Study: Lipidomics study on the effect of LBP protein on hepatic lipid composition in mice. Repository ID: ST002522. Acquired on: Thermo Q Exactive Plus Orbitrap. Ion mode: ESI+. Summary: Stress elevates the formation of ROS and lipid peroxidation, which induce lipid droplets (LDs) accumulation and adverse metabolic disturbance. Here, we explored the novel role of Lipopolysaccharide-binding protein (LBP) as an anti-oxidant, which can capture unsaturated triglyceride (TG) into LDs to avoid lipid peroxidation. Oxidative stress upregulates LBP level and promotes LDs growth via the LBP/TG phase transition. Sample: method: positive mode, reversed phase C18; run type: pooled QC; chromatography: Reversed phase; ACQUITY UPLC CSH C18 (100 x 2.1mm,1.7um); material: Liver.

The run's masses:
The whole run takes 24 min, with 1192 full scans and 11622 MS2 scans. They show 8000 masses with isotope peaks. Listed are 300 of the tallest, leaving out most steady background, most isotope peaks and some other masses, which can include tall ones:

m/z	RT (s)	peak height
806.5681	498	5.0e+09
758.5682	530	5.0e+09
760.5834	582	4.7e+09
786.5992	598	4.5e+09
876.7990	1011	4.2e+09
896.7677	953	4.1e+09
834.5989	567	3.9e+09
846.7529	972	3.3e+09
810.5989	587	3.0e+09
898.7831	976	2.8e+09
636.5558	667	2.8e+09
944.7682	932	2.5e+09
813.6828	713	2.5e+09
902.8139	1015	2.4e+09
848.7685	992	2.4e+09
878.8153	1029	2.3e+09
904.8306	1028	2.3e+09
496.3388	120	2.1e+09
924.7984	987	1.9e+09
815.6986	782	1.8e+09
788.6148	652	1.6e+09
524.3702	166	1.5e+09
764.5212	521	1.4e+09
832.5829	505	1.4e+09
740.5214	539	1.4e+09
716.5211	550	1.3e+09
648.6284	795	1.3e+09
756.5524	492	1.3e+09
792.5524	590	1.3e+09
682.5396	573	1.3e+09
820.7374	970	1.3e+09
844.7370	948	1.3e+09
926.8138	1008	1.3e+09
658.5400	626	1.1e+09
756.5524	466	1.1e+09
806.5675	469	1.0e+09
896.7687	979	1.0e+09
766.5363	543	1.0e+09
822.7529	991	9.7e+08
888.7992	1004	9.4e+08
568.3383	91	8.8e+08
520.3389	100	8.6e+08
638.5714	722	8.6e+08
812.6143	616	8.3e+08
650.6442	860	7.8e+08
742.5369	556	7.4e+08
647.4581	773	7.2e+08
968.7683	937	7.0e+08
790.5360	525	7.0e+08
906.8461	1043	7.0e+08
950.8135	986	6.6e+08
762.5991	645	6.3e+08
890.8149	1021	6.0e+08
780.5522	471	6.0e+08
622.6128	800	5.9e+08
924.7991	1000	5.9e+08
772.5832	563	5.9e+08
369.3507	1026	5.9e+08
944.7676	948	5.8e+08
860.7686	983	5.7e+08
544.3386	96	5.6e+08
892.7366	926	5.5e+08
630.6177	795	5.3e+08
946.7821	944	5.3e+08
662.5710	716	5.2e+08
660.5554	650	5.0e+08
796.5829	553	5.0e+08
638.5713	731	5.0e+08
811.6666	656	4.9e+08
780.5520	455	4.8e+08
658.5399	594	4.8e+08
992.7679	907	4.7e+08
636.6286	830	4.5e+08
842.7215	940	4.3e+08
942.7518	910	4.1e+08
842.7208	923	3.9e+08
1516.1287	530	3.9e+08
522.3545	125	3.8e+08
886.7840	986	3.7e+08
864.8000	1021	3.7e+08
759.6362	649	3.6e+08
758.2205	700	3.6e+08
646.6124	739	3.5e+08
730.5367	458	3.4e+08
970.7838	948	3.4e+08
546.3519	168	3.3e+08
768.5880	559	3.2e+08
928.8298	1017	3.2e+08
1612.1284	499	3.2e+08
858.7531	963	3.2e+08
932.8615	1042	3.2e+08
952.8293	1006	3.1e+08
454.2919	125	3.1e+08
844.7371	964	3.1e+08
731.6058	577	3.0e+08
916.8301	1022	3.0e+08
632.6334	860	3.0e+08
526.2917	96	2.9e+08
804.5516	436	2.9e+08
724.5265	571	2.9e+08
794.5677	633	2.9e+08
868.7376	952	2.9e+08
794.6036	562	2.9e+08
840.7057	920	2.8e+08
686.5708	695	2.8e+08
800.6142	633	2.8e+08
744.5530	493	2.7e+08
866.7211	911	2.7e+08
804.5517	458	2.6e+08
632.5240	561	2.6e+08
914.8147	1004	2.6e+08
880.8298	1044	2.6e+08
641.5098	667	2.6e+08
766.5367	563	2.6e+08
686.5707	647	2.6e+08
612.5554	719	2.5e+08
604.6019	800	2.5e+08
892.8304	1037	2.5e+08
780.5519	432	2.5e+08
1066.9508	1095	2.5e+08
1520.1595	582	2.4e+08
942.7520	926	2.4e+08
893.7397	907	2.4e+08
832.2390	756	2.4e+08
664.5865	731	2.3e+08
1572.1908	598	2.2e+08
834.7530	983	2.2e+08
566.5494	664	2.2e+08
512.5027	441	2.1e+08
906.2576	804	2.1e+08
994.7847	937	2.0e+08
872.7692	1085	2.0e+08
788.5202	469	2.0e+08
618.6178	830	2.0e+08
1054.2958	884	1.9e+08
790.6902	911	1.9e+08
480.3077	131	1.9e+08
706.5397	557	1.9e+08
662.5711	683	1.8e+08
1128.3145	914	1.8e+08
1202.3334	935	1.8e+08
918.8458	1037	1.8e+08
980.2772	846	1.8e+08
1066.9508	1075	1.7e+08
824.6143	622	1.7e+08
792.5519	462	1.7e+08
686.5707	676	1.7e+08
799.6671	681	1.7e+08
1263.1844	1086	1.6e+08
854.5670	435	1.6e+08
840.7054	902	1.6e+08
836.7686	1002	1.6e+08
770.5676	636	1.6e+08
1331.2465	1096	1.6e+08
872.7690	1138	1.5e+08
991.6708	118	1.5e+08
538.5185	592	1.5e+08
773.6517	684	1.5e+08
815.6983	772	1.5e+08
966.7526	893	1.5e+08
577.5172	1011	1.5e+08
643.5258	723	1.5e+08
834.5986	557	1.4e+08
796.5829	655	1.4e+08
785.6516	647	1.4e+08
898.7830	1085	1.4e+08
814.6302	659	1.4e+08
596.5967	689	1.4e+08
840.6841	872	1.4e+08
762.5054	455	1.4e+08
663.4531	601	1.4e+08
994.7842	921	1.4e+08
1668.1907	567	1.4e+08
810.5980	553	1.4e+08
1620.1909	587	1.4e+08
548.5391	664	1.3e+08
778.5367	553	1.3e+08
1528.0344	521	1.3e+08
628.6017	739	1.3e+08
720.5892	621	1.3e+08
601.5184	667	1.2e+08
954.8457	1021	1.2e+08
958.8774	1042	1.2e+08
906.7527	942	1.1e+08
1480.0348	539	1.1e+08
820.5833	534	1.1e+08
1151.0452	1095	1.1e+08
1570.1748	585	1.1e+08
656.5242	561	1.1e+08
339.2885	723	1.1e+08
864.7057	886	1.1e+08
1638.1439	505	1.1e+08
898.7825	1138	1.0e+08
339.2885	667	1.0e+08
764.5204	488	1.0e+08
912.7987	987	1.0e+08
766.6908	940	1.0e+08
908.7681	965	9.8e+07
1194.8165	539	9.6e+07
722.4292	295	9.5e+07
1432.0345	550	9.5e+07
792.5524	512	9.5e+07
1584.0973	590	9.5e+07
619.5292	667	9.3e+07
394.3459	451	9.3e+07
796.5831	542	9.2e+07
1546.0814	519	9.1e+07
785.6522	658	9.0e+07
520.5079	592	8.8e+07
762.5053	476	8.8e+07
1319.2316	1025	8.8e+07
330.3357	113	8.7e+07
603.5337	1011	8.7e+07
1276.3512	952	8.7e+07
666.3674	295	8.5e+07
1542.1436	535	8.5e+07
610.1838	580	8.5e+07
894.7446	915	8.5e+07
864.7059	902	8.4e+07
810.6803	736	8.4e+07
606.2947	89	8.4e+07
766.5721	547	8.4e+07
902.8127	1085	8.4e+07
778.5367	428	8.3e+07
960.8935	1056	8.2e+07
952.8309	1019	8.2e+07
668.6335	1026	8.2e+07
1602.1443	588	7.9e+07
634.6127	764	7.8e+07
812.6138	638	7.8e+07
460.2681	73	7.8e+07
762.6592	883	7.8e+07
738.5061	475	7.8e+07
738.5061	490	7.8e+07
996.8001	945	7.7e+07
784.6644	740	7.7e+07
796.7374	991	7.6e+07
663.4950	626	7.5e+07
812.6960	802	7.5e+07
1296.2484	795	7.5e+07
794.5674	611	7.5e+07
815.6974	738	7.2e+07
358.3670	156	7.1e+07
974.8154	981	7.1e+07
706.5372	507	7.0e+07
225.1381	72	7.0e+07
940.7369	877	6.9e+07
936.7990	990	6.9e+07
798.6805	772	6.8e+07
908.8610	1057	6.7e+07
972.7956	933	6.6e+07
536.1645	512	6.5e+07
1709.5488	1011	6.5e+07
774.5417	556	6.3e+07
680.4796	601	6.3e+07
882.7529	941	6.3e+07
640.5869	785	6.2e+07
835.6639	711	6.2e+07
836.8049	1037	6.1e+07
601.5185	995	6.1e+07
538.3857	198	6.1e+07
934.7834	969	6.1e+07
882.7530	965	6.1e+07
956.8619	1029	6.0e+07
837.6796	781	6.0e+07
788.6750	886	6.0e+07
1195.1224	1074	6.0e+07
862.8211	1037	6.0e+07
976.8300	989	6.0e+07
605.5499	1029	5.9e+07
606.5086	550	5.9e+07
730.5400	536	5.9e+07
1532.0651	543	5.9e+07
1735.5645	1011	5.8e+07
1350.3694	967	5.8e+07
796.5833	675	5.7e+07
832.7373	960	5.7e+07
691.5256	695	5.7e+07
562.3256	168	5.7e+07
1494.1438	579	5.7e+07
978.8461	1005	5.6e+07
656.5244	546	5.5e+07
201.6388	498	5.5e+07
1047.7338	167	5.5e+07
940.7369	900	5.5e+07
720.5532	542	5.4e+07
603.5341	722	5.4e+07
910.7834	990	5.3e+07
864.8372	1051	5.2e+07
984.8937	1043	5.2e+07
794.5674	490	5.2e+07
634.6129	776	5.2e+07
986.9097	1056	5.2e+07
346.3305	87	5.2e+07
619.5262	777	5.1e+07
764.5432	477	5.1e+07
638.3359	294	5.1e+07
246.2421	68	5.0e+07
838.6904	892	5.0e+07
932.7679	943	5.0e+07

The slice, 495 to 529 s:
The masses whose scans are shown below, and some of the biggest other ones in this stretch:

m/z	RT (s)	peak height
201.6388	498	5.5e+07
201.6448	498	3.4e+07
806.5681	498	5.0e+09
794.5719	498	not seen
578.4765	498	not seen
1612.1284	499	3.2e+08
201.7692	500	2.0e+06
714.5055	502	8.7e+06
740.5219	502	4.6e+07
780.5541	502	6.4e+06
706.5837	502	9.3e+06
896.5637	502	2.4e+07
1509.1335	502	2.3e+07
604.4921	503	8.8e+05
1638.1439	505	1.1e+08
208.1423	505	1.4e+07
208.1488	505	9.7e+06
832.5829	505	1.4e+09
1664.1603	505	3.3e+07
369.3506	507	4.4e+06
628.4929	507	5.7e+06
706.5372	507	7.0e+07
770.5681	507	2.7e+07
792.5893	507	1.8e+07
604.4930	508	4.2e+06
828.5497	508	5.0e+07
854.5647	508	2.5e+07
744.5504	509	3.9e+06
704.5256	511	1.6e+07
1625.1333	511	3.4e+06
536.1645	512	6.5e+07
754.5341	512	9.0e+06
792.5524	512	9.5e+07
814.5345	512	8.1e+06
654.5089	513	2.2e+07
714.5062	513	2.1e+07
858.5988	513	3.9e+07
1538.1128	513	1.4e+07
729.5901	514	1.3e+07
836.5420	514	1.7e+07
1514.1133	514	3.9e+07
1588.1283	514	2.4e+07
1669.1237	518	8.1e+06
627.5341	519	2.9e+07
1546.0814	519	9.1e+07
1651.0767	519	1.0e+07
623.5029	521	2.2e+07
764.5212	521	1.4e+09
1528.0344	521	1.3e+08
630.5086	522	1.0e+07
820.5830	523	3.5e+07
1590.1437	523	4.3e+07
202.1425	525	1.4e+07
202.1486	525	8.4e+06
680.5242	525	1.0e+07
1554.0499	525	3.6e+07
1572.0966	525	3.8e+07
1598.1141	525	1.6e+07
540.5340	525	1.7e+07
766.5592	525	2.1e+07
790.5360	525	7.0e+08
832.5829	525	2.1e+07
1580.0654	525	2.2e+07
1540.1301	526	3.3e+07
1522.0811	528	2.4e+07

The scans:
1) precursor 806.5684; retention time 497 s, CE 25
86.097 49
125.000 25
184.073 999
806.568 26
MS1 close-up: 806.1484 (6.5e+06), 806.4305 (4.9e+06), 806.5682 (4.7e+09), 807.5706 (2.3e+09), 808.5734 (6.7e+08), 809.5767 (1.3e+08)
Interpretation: [M+H]+ of PC 38:6, C46H80NO8P.
Peak assignments:
86.097 = C5H12N+
184.073 = C5H15NO4P+
806.568 = C46H81NO8P+ precursor

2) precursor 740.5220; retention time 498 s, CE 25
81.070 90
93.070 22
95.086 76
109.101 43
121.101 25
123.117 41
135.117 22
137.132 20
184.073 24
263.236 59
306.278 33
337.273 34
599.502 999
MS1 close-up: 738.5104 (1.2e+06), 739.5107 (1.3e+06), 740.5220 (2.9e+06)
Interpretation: Lipid: PE 36:4 (C41H74NO8P, [M+H]+).
Peak assignments:
81.070 = C6H9+
95.086 = C7H11+
109.101 = C8H13+
123.117 = C9H15+
263.236 = C18H31O+
599.502 = C39H67O4+

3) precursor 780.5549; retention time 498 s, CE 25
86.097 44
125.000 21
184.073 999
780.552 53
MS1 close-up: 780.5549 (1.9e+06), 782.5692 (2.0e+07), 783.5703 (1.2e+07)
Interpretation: Likely formula C44H78NO8P ([M+H]+, ion C44H79NO8P+).
Peak assignments:
86.097 = C5H12N+
184.073 = C5H15NO4P+
780.552 = C44H79NO8P+ precursor

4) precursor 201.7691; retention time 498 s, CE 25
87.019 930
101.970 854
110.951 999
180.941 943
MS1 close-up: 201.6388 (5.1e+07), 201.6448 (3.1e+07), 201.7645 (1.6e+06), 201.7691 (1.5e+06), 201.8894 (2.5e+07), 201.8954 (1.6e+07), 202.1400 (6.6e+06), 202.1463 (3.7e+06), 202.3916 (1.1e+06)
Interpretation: Reads as inorganic or metal-containing ion. The spectrum may be mixed.

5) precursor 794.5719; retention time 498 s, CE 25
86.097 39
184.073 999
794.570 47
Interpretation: Likely formula C45H80NO8P ([M+H]+, ion C45H81NO8P+). Class: Glycerophospholipids.
Peak assignments:
184.073 = C5H15NO4P+
794.570 = C45H81NO8P+ precursor

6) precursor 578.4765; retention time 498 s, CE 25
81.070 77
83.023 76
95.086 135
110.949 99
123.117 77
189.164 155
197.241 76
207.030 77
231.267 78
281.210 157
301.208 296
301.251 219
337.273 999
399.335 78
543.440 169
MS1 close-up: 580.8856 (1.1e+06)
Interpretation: Level 3: DG 14:2_18:2 | C35H60O5 | [M+NH4]+.
Peak assignments:
81.070 = C6H9+
95.086 = C7H11+
123.117 = C9H15+
189.164 = C14H21+
337.273 = C21H37O3+
543.440 = C35H59O4+ (H2O + NH3 lost)

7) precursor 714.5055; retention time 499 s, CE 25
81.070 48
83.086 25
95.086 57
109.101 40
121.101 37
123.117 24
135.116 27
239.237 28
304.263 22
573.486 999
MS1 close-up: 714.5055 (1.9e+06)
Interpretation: phosphatidylethanolamine; PE 34:3; C39H72NO8P; [M+H]+. Sum composition; the individual chains are not resolved.
Peak assignments:
81.070 = C6H9+
95.086 = C7H11+
109.101 = C8H13+
573.486 = C37H65O4+

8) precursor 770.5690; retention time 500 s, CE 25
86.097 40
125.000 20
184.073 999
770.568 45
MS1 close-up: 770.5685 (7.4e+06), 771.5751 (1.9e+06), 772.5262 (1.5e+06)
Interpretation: The ion is C43H81NO8P+.
Peak assignments:
184.073 = C5H15NO4P+
770.568 = C43H81NO8P+ precursor

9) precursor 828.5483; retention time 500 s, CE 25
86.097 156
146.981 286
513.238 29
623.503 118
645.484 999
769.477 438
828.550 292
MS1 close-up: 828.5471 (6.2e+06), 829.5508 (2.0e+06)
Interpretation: Likely formula C46H80NO8P ([M+Na]+, ion C46H80NNaO8P+).
Peak assignments:
86.097 = C5H12N+
146.981 = C2H5NaO4P+
769.477 = C43H71NaO8P+ (C3H9N lost)
828.550 = C46H80NNaO8P+ precursor

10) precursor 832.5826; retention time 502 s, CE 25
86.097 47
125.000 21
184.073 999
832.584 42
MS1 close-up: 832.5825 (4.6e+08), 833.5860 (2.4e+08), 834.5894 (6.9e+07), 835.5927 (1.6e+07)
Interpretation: Likely formula C48H82NO8P ([M+H]+, ion C48H83NO8P+).
Peak assignments:
86.097 = C5H12N+
184.073 = C5H15NO4P+
832.584 = C48H83NO8P+ precursor

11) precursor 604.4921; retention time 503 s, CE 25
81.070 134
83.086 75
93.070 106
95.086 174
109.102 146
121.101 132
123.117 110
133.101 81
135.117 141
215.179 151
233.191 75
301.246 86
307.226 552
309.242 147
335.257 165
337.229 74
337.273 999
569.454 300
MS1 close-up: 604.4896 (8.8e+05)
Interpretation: Fragments are those of a diacylglycerol. Mass fits DG 16:3_18:2, C37H62O5, as [M+NH4]+.
Peak assignments:
81.070 = C6H9+
83.086 = C6H11+
93.070 = C7H9+
95.086 = C7H11+
109.102 = C8H13+
121.101 = C9H13+
123.117 = C9H15+
133.101 = C10H13+
135.117 = C10H15+
215.179 = C16H23+
233.191 = C16H25O+
307.226 = C19H31O3+
337.273 = C21H37O3+

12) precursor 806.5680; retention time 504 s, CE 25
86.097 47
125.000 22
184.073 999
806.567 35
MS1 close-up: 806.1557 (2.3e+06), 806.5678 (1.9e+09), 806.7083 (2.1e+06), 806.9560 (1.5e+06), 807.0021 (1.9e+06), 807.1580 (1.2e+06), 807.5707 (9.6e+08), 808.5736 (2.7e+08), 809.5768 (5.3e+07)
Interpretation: [M+H]+ of PC 38:6, C46H80NO8P.
Peak assignments:
86.097 = C5H12N+
184.073 = C5H15NO4P+
806.567 = C46H81NO8P+ precursor

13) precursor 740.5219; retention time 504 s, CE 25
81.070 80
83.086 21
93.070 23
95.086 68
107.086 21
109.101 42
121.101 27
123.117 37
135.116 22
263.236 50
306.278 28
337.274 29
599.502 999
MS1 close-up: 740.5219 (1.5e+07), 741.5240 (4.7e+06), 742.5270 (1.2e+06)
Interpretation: [M+H]+ of PE 36:4, C41H74NO8P (rule-based lipid annotation).
Peak assignments:
81.070 = C6H9+
95.086 = C7H11+
109.101 = C8H13+
263.236 = C18H31O+
599.502 = C39H67O4+

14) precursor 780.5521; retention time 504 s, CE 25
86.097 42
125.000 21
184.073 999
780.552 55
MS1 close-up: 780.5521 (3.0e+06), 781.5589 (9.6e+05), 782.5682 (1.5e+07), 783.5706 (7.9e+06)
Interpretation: Likely formula C44H78NO8P ([M+H]+, ion C44H79NO8P+).
Peak assignments:
86.097 = C5H12N+
184.073 = C5H15NO4P+
780.552 = C44H79NO8P+ precursor

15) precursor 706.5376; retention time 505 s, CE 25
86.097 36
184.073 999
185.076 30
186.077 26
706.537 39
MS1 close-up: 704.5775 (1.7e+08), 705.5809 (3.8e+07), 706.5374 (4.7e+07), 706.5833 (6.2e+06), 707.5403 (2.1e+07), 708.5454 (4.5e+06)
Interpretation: phosphatidylcholine; PC 30:0; C38H76NO8P; [M+H]+. Sum composition; the individual chains are not resolved.
Peak assignments:
184.073 = C5H15NO4P+
706.537 = C38H77NO8P+ precursor

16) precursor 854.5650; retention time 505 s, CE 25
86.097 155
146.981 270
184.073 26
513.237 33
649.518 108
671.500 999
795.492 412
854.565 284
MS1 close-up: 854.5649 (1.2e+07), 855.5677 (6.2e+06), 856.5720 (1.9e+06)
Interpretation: Likely formula C48H82NO8P ([M+Na]+, ion C48H82NNaO8P+).
Peak assignments:
86.097 = C5H12N+
146.981 = C2H5NaO4P+
795.492 = C45H73NaO8P+ (C3H9N lost)
854.565 = C48H82NNaO8P+ precursor

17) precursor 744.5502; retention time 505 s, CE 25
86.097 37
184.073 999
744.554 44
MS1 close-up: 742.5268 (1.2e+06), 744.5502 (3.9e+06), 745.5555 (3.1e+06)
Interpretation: Likely formula C41H78NO8P ([M+H]+, ion C41H79NO8P+). Class: Glycerophospholipids.
Peak assignments:
184.073 = C5H15NO4P+
744.554 = C41H79NO8P+ precursor

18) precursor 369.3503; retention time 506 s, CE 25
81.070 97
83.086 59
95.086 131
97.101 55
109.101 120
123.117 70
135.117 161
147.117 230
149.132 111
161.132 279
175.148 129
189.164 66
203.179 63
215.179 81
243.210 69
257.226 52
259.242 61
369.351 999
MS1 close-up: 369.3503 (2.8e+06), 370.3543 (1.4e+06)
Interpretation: The ion is C27H45+.
Peak assignments:
81.070 = C6H9+
83.086 = C6H11+
95.086 = C7H11+
97.101 = C7H13+
109.101 = C8H13+
123.117 = C9H15+
135.117 = C10H15+
147.117 = C11H15+
149.132 = C11H17+
161.132 = C12H17+
175.148 = C13H19+
189.164 = C14H21+
203.179 = C15H23+
215.179 = C16H23+
257.226 = C19H29+
259.242 = C19H31+
369.351 = C27H45+ precursor

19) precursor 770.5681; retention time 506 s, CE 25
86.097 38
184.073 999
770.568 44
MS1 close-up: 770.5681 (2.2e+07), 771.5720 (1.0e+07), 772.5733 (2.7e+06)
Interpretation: The ion is C43H81NO8P+.
Peak assignments:
184.073 = C5H15NO4P+
770.568 = C43H81NO8P+ precursor

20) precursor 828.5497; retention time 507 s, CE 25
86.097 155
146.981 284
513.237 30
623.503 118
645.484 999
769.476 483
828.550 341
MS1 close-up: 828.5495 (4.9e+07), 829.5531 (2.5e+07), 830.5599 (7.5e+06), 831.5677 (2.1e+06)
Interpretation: Likely formula C46H80NO8P ([M+Na]+, ion C46H80NNaO8P+). Class: Glycerophospholipids.
Peak assignments:
86.097 = C5H12N+
146.981 = C2H5NaO4P+
769.476 = C43H71NaO8P+ (C3H9N lost)
828.550 = C46H80NNaO8P+ precursor

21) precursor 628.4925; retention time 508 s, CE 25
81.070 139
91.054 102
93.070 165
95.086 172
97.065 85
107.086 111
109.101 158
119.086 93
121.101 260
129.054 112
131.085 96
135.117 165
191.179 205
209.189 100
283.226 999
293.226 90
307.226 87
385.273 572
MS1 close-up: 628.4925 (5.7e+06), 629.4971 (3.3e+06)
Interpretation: Lipid: DG 14:1_22:6 (C39H62O5, [M+NH4]+).
Peak assignments:
81.070 = C6H9+
91.054 = C7H7+
93.070 = C7H9+
95.086 = C7H11+
97.065 = C6H9O+
107.086 = C8H11+
109.101 = C8H13+
119.086 = C9H11+
121.101 = C9H13+
129.054 = C6H9O3+
131.085 = C10H11+
135.117 = C10H15+
191.179 = C14H23+
209.189 = C14H25O+
283.226 = C17H31O3+
293.226 = C22H29+
307.226 = C19H31O3+
385.273 = C25H37O3+

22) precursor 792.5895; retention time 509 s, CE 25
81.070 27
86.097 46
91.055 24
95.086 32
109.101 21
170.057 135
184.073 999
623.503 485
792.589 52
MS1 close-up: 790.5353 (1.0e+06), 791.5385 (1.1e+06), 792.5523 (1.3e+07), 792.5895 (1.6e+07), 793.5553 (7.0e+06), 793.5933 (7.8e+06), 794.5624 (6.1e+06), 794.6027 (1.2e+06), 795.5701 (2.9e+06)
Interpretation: ether phosphatidylcholine; PC O-38:6; C46H82NO7P; [M+H]+.
Peak assignments:
86.097 = C5H12N+
170.057 = C4H13NO4P+
184.073 = C5H15NO4P+
792.589 = C46H83NO7P+ precursor

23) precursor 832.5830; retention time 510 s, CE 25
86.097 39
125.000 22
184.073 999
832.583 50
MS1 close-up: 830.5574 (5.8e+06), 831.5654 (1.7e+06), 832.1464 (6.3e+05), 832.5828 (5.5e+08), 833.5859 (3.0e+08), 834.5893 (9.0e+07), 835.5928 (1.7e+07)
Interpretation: Likely formula C48H82NO8P ([M+H]+, ion C48H83NO8P+). Class: Glycerophospholipids.
Peak assignments:
184.073 = C5H15NO4P+
832.583 = C48H83NO8P+ precursor

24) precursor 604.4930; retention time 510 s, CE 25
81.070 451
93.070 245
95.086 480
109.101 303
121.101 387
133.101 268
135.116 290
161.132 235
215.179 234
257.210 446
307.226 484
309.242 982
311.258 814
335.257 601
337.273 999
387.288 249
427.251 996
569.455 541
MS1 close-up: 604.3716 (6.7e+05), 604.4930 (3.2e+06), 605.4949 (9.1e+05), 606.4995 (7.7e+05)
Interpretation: diacylglycerol; DG 34:5; C37H62O5; [M+NH4]+.
Peak assignments:
81.070 = C6H9+
93.070 = C7H9+
95.086 = C7H11+
109.101 = C8H13+
121.101 = C9H13+
133.101 = C10H13+
135.116 = C10H15+
161.132 = C12H17+
215.179 = C16H23+
307.226 = C19H31O3+
311.258 = C19H35O3+
335.257 = C21H35O3+
387.288 = C25H39O3+
569.455 = C37H61O4+ (H2O + NH3 lost)

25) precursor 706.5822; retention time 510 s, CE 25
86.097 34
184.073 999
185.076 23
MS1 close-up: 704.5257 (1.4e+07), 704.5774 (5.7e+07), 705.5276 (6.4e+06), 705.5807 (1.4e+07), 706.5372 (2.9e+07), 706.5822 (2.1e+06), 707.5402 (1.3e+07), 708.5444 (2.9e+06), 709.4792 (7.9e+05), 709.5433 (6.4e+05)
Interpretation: Tentative formulas, best first: C38H81N3O6P+, score 0.09. The spectrum may be mixed.

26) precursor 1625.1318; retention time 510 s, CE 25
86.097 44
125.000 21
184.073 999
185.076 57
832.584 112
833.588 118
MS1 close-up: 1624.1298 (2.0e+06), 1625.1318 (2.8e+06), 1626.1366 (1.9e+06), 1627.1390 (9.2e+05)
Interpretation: Probably PC 38:7, C46H78NO8P, as [2M+NH4]+. This ion alone may not settle the call.
Peak assignments:
86.097 = C5H12N+

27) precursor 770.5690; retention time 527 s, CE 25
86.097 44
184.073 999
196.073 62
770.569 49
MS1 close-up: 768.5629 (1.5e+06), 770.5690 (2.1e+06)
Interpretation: Likely formula C43H80NO8P ([M+H]+, ion C43H81NO8P+).
Peak assignments:
86.097 = C5H12N+
184.073 = C5H15NO4P+
196.073 = C6H15NO4P+
770.569 = C43H81NO8P+ precursor

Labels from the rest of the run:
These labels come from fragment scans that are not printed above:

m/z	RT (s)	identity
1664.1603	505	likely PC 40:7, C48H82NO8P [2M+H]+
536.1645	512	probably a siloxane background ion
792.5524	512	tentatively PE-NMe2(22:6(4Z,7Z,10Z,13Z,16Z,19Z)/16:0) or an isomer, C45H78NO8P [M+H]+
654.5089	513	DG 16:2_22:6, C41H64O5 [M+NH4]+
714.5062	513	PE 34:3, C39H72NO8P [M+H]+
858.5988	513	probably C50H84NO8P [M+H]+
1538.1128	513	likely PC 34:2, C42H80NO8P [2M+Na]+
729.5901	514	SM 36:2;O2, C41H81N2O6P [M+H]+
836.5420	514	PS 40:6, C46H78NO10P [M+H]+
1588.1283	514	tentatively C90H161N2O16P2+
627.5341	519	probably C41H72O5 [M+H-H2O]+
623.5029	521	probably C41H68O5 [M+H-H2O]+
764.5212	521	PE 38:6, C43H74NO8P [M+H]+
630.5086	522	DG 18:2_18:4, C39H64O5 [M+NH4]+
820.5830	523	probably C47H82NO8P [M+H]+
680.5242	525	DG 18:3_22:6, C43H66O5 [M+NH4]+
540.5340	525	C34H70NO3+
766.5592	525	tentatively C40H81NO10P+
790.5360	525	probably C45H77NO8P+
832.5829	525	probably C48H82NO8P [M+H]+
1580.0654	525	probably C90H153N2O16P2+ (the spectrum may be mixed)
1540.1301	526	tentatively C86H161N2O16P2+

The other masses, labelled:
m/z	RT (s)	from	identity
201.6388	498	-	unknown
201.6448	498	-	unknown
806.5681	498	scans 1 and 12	PC 38:6, C46H80NO8P [M+H]+
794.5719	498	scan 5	probably C45H80NO8P [M+H]+ (not in the survey scan, so doubtful)
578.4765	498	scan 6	DG 14:2_18:2, C35H60O5 [M+NH4]+ (not in the survey scan, so doubtful)
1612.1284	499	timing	probably [2M+H]+ of the molecule that gives 806.5681 (PC 38:6)
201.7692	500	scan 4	probably an inorganic or metal-containing ion
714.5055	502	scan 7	PE 34:3, C39H72NO8P [M+H]+
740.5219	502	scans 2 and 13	PE 36:4, C41H74NO8P [M+H]+
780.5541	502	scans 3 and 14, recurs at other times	probably C44H78NO8P [M+H]+ (perhaps background, or a peak's tail)
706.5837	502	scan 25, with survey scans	probably an isotope peak of 703.5737
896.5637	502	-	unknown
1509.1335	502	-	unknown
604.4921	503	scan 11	DG 16:3_18:2, C37H62O5 [M+NH4]+
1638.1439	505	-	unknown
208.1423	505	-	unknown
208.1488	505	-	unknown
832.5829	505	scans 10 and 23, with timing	probably [M+H]+ of the molecule that gives 1664.1603 (likely PC 40:7)
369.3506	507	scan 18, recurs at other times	C27H45+ (perhaps background, or a peak's tail)
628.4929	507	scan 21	DG 14:1_22:6, C39H62O5 [M+NH4]+
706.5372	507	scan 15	PC 30:0, C38H76NO8P [M+H]+
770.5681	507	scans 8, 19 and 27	probably C43H80NO8P [M+H]+
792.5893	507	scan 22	PC O-38:6, C46H82NO7P [M+H]+
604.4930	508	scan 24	DG 34:5, C37H62O5 [M+NH4]+
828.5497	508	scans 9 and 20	probably C46H80NO8P [M+Na]+
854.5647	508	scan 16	probably C48H82NO8P [M+Na]+
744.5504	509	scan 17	probably C41H78NO8P [M+H]+
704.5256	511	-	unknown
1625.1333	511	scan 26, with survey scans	probably an isotope peak of 1624.1278, and not the ion that its scan alone suggests
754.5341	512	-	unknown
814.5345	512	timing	probably [M+Na]+ of the molecule that gives 792.5524 (tentatively PE-NMe2(22:6(4Z,7Z,10Z,13Z,16Z,19Z)/16:0) or an isomer)
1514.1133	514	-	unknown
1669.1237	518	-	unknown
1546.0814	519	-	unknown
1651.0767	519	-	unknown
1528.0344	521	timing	probably [2M+H]+ of the molecule that gives 764.5212 (PE 38:6)
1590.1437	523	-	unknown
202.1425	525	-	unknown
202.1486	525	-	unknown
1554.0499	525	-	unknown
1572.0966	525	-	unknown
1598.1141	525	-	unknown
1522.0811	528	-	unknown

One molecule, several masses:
- At 498 s, 2 masses probably come from one molecule, PC 38:6 (C46H80NO8P): 806.5681 [M+H]+ and 1612.1284 [2M+H]+.
- At 505 s, 2 masses probably come from one molecule, likely PC 40:7 (C48H82NO8P): 1664.1603 [2M+H]+ and 832.5829 [M+H]+.
- At 512 s, 2 masses probably come from one molecule, tentatively PE-NMe2(22:6(4Z,7Z,10Z,13Z,16Z,19Z)/16:0) or an isomer (C45H78NO8P): 792.5524 [M+H]+ and 814.5345 [M+Na]+.
- At 521 s, 2 masses probably come from one molecule, PE 38:6 (C43H74NO8P): 764.5212 [M+H]+ and 1528.0344 [2M+H]+.